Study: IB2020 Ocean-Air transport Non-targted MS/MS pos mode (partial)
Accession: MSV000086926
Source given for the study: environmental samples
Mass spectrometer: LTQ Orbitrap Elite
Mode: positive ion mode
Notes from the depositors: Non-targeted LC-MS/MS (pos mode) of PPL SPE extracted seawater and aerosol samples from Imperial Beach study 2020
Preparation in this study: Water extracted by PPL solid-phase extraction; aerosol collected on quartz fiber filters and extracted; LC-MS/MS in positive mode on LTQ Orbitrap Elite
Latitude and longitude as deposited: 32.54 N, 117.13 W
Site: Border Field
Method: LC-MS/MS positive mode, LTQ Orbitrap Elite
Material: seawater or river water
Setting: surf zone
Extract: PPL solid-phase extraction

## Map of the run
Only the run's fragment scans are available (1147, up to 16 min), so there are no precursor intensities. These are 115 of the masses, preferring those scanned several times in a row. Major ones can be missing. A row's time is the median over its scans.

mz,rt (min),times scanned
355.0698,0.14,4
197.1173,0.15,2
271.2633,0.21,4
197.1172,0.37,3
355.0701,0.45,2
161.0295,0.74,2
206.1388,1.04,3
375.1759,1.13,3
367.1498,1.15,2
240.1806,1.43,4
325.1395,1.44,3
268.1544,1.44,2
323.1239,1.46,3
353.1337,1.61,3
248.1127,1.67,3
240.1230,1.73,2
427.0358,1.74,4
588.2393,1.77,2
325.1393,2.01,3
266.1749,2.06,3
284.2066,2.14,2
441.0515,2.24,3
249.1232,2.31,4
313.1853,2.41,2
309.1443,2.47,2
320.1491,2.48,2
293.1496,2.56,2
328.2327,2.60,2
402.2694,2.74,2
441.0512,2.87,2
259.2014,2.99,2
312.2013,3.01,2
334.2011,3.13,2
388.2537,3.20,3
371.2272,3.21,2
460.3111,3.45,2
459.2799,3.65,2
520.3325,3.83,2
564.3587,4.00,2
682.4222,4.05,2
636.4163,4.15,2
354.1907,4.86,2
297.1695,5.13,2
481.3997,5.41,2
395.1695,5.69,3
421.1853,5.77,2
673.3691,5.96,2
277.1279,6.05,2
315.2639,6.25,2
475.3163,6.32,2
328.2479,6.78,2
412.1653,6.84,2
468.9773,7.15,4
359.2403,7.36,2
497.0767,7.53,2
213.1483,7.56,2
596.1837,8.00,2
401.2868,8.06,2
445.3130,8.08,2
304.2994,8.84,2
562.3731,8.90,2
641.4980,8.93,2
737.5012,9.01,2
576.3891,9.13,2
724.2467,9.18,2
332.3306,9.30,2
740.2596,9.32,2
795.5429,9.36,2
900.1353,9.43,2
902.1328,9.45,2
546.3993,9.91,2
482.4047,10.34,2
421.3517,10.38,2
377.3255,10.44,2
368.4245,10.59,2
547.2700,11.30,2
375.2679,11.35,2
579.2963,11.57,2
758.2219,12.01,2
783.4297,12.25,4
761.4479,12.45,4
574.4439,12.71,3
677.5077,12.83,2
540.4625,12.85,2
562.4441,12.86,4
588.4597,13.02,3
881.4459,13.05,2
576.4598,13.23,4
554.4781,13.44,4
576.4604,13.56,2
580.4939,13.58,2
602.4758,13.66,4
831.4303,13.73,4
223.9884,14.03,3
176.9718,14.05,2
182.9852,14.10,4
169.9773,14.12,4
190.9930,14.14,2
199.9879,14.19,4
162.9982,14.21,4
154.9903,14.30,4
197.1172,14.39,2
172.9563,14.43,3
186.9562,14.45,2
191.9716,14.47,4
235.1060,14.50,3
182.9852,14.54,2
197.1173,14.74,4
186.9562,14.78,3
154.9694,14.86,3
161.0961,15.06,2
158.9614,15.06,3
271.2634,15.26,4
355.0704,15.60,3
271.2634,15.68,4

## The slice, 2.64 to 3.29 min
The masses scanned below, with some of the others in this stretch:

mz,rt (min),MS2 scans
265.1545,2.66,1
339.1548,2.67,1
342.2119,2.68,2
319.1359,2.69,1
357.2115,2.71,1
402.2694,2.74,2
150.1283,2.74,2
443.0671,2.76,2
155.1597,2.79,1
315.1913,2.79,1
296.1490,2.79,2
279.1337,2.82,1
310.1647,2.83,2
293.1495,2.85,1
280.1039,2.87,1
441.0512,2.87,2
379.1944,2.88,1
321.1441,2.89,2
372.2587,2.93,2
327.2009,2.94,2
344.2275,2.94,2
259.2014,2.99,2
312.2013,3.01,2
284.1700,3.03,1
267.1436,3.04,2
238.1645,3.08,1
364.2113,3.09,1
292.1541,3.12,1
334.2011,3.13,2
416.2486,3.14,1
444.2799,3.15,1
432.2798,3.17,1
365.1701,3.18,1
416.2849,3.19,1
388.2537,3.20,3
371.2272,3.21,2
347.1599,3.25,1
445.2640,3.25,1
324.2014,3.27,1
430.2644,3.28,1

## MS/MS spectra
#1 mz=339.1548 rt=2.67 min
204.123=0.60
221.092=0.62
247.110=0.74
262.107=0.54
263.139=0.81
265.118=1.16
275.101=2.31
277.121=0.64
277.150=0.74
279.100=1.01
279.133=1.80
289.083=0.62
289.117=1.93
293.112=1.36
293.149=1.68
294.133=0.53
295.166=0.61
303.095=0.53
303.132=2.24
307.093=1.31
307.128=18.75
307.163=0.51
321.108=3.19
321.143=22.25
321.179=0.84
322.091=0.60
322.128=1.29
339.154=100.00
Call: The ion is C16H23N2O6+. This ion alone may not settle the call.
Assigned peaks: 339.154 precursor; 322.128 C16H20NO6+; 321.143 C16H21N2O5+; 307.128 C15H19N2O5+; 303.132 C16H19N2O4+; 293.149 C15H21N2O4+; 293.112 C14H17N2O5+; 289.117 C15H17N2O4+; 279.133 C14H19N2O4+; 275.101 C14H15N2O4+; 265.118 C13H17N2O4+

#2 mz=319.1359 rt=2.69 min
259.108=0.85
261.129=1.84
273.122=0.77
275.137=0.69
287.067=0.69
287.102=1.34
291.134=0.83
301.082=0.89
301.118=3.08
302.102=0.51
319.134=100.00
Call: Probably not a sample metabolite as such: calcium adduct ion, CaC12H27N2O3S+.

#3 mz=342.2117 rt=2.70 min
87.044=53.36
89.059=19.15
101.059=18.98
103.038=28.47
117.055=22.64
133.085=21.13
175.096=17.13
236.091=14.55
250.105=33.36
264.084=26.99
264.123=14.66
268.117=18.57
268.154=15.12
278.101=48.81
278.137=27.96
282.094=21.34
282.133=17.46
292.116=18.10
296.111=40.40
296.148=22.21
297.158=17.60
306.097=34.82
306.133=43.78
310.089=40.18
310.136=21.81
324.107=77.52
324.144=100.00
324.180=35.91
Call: Tentative composition C14H32NO8+.

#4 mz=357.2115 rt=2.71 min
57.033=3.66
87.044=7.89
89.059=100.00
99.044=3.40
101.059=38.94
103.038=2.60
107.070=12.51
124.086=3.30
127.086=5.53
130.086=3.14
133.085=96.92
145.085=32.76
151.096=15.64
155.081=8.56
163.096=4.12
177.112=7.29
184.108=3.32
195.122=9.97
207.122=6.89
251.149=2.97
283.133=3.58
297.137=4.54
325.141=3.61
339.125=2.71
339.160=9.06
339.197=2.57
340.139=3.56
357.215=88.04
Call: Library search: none. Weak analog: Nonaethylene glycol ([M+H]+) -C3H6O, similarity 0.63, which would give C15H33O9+. Ranked ion formulas (unconfirmed): C15H33O9+ 0.90. The first would be C15H32O9 as [M+H]+. If C15H33O9+: peaks explained: 207.122 C9H19O5+, 195.122 C8H19O5+, 177.112 C8H17O4+, 163.096 C7H15O4+, 151.096 C6H15O4+, 145.085 C7H13O3+, 133.085 C6H13O3+, 107.070 C4H11O3+, 101.059 C5H9O2+, 89.059 C4H9O2+, 87.044 C4H7O2+.

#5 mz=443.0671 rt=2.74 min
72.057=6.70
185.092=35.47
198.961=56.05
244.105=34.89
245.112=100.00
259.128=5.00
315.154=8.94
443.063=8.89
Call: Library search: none. Ranked ion formulas (unconfirmed): C18H20ClN2O7S+ 0.49.

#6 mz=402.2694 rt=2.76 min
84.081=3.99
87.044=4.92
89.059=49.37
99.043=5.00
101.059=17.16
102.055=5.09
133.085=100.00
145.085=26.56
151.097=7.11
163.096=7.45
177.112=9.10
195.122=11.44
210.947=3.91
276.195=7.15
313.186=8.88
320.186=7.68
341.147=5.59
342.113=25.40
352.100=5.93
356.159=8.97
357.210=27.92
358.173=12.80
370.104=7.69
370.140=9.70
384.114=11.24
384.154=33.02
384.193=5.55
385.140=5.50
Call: Ion C17H40NO9+, likely [M+NH4]+ of C17H36O9; structure open.
Assigned peaks: 357.210 C15H33O9+; 195.122 C8H19O5+; 177.112 C8H17O4+; 163.096 C7H15O4+; 151.097 C6H15O4+; 145.085 C7H13O3+; 133.085 C6H13O3+; 101.059 C5H9O2+; 99.043 C5H7O2+; 89.059 C4H9O2+; 87.044 C4H7O2+

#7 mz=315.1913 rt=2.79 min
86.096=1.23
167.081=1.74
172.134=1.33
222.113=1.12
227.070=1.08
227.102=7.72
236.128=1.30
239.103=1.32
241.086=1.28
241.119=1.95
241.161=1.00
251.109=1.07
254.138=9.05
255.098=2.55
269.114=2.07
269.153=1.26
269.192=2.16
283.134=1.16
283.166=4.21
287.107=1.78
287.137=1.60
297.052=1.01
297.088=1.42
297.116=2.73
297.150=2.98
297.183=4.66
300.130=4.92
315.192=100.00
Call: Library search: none. No formula scored well. By mass alone: 167.081 C8H11N2O2+, 86.096 C5H12N+.

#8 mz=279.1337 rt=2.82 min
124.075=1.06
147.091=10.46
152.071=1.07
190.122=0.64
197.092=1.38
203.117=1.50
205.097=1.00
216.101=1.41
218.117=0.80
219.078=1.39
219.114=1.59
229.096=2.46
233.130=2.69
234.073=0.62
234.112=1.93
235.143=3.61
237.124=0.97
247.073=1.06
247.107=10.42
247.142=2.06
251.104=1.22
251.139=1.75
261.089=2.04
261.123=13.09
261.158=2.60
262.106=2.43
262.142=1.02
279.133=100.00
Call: Ion C14H19N2O4+, likely [M+H]+ of C14H18N2O4; structure open.
Assigned peaks: 279.133 precursor; 262.106 C14H16NO4+; 261.123 C14H17N2O3+; 247.107 C13H15N2O3+; 235.143 C13H19N2O2+; 234.112 C13H16NO3+; 229.096 C13H13N2O2+; 218.117 C13H16NO2+; 216.101 C13H14NO2+; 203.117 C12H15N2O+; 197.092 C9H13N2O3+; 190.122 C12H16NO+; 152.071 C8H10NO2+; 147.091 C9H11N2+; 124.075 C7H10NO+

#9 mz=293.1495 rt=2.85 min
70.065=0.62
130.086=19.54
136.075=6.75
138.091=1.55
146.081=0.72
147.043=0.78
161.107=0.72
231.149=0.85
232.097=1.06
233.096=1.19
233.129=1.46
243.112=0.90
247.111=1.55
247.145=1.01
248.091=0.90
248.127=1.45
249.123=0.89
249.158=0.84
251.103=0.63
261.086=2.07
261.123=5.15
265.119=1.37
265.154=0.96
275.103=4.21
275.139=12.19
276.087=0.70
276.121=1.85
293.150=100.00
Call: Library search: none. No formula scored well. Mass differences fit H2O to 275.139, CH4O to 261.123. By mass alone: 138.091 C8H12NO+, 136.075 C8H10NO+, 130.086 C6H12NO2+. Possible markers: 136.075 (tyrosine immonium).

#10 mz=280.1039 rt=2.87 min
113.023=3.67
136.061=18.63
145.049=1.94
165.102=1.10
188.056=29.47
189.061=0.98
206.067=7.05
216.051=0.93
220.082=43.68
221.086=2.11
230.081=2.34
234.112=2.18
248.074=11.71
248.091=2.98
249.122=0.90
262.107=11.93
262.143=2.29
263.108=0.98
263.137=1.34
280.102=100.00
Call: Ion C11H14N5O4+, likely [M+H]+ of C11H13N5O4; structure open.
Assigned peaks: 280.102 precursor; 220.082 C9H10N5O2+; 206.067 C8H8N5O2+; 188.056 C8H6N5O+; 145.049 C6H9O4+; 136.061 C5H6N5+; 113.023 C5H5O3+
Chance of each structure for C11H13N5O4 [M+H]+: COC(=O)CC(Nc1ncnc2nc[nH]c12)C(=O)OC (in silico) 0.17; something else 0.83

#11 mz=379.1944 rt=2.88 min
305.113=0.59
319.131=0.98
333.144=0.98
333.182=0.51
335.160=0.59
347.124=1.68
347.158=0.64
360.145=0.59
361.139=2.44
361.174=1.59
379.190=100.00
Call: The ion is C15H32NaO9+. This ion alone may not settle the call.

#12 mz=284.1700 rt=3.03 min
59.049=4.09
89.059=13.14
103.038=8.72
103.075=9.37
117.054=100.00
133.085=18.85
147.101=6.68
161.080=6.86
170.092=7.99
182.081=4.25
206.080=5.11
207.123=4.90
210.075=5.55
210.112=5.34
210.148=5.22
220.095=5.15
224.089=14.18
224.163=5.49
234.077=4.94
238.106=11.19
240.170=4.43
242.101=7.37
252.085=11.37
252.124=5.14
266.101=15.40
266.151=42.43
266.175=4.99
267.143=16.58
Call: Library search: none. No formula scored well. Mass differences fit NH3 to 267.143. By mass alone: 170.092 C7H12N3O2+, 147.101 C7H15O3+, 133.085 C6H13O3+, 103.075 C5H11O2+, 89.059 C4H9O2+. Possible markers: 133.085 (polyethylene glycol unit).

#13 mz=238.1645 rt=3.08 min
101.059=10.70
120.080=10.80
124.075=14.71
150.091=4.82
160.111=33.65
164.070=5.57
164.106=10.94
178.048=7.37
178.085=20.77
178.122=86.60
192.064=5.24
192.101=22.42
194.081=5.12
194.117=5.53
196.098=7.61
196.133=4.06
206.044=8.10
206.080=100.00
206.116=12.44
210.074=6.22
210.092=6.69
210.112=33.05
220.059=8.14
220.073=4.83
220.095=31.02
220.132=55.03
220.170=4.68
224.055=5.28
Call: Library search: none. No formula scored well.

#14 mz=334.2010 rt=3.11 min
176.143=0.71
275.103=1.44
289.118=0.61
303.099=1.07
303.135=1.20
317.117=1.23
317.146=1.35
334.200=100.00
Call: Tentative composition C19H28NO4+. This scan alone may not settle the call.

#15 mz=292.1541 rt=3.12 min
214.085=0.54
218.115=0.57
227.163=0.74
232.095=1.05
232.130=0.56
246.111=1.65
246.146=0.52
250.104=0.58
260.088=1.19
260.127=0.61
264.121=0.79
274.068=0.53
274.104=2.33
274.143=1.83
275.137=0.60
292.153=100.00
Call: Tentative composition C16H22NO4+. The call may need more than this one scan.

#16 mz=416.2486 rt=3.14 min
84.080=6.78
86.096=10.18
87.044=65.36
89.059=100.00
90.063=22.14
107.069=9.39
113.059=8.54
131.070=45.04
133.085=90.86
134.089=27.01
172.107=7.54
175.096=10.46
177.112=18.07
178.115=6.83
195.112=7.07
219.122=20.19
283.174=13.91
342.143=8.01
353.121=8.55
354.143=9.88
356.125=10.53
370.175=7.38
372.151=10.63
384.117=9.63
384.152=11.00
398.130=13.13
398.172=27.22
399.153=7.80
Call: Tentative composition C17H38NO10+. This scan alone may not settle the call.
Assigned peaks: 283.174 C12H27O7+; 219.122 C10H19O5+; 177.112 C8H17O4+; 175.096 C8H15O4+; 133.085 C6H13O3+; 131.070 C6H11O3+; 113.059 C6H9O2+; 107.069 C4H11O3+; 89.059 C4H9O2+; 87.044 C4H7O2+

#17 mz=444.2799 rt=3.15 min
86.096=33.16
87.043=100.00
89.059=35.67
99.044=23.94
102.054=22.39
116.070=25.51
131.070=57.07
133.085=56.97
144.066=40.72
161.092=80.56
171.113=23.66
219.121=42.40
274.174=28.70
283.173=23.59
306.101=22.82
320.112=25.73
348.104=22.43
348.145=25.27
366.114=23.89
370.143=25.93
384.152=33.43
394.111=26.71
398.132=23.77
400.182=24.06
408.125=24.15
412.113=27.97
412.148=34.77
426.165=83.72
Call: The ion is C19H42NO10+. This scan alone may not settle the call.

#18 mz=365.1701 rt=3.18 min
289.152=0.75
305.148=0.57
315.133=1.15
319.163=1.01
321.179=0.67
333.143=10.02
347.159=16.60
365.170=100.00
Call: Ion C18H25N2O6+, likely [M+H]+ of C18H24N2O6; structure open.
Assigned peaks: 365.170 precursor; 347.159 C18H23N2O5+; 333.143 C17H21N2O5+; 321.179 C17H25N2O4+; 315.133 C17H19N2O4+; 289.152 C16H21N2O3+

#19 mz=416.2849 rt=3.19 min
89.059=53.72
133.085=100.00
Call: Tentative composition C18H42NO9+.
Assigned peaks: 133.085 C6H13O3+; 89.059 C4H9O2+

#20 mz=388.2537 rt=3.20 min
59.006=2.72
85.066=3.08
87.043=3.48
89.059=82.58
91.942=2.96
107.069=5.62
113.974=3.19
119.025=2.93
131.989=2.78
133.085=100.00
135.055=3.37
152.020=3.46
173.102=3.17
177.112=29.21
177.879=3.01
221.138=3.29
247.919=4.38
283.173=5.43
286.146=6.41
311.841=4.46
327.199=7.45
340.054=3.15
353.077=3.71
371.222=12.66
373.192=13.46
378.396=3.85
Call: Likely Octaethylene glycol, OCCOCCOCCOCCOCCOCCOCCOCCO (C16H34O9, [M+NH4]+).
Assigned peaks: 327.199 C14H31O8+ from *OCCOCCOCCOCCOCCOCCOCCO; 283.173 C12H27O7+ from *OCCOCCOCCOCCOCCOCCO; 177.112 C8H17O4+ from *CCOCCOCCOCCO; 133.085 C6H13O3+ from *CCOCCOCCO; 107.069 C4H11O3+ from *OCCOCCO; 89.059 C4H9O2+ from *CCOCCO
Chance of each structure for C16H34O9 [M+NH4]+: Octaethylene glycol, OCCOCCOCCOCCOCCOCCOCCOCCO 0.87; something else 0.13

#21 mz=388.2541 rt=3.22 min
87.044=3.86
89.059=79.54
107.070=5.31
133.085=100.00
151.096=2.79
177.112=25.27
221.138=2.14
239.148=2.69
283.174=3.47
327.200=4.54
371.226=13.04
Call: Likely Octaethylene glycol, OCCOCCOCCOCCOCCOCCOCCOCCO (C16H34O9, [M+NH4]+). Class: Organooxygen compounds.
Assigned peaks: 371.226 C16H35O9+; 327.200 C14H31O8+ from *OCCOCCOCCOCCOCCOCCOCCO; 177.112 C8H17O4+ from *CCOCCOCCOCCO; 133.085 C6H13O3+ from *CCOCCOCCO; 107.070 C4H11O3+ from *OCCOCCO; 89.059 C4H9O2+ from *CCOCCO
Chance of each structure for C16H34O9 [M+NH4]+: Octaethylene glycol, OCCOCCOCCOCCOCCOCCOCCOCCO 0.90; something else 0.10

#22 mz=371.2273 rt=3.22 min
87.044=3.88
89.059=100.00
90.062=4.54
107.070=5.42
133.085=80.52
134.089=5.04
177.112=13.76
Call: Elutes with scan 20, and together they fit one molecule, C16H34O9, as [M+NH4]+ there and [M+H]+ here. [M+H]+ of C16H34O9: Octaethylene glycol, OCCOCCOCCOCCOCCOCCOCCOCCO, or an isomer much like it. Class: Organooxygen compounds.
Assigned peaks: 177.112 C8H17O4+; 133.085 C6H13O3+; 107.070 C4H11O3+; 89.059 C4H9O2+
Chance of each structure for C16H34O9 [M+H]+: Octaethylene glycol, OCCOCCOCCOCCOCCOCCOCCOCCO 0.46; something else 0.54

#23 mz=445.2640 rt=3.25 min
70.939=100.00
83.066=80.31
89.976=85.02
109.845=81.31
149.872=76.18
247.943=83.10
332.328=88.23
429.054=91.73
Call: Tentative composition C19H41O11+. This scan alone may not settle the call.

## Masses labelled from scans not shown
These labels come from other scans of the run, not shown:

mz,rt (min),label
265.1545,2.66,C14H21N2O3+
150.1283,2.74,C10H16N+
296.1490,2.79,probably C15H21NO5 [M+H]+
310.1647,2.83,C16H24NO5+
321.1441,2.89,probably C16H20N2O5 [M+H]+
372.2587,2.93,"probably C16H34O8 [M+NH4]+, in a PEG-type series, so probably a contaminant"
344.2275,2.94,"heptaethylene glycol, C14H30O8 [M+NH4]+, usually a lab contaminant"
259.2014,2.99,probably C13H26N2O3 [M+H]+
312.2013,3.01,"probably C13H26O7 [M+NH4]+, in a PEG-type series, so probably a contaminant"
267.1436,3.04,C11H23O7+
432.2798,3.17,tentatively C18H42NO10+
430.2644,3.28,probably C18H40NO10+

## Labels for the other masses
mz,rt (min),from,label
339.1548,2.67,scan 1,probably C16H23N2O6+
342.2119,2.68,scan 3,tentatively C14H32NO8+
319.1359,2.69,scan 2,probably a calcium adduct ion
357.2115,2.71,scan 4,not assigned
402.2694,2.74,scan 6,probably C17H36O9 [M+NH4]+
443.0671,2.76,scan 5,not assigned
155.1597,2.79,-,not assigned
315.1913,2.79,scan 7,not assigned
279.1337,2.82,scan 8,probably C14H18N2O4 [M+H]+
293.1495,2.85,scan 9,not assigned
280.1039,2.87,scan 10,probably C11H13N5O4 [M+H]+
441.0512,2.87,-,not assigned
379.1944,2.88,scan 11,probably C15H32NaO9+
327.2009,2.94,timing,"probably [M+H]+ of the molecule that gives 344.2275 (heptaethylene glycol), usually a lab contaminant"
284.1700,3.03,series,"likely an ethoxylated polymer, one of a series 44.026 Da apart in neutral mass"
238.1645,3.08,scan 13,not assigned
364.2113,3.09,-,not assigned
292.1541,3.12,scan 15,tentatively C16H22NO4+
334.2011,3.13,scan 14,tentatively C19H28NO4+
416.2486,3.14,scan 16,"tentatively C17H38NO10+, in a PEG-type series, so probably a contaminant"
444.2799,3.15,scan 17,"probably C19H42NO10+, in a PEG-type series, so probably a contaminant"
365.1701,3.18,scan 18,probably C18H24N2O6 [M+H]+
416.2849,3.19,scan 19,"tentatively C18H42NO9+, in a PEG-type series, so probably a contaminant"
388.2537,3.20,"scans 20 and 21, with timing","probably [M+NH4]+ of the molecule that gives 371.2272 (Octaethylene glycol or an isomer), usually a lab contaminant"
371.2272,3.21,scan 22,"Octaethylene glycol or an isomer, C16H34O9 [M+H]+, usually a lab contaminant"
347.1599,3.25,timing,probably [M+H-H2O]+ of the molecule that gives 365.1701 (C18H24N2O6)
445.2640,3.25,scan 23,tentatively C19H41O11+
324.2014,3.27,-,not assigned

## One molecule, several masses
- At 2.94 min, 2 masses probably come from one molecule, heptaethylene glycol (C14H30O8), usually a lab contaminant: 344.2275 [M+NH4]+ and 327.2009 [M+H]+.
- At 3.18 min, 2 masses probably come from one molecule, C18H24N2O6: 365.1701 [M+H]+ and 347.1599 [M+H-H2O]+.
- At 3.21 min, 2 masses probably come from one molecule, Octaethylene glycol or an isomer (C16H34O9), usually a lab contaminant: 371.2272 [M+H]+ and 388.2537 [M+NH4]+.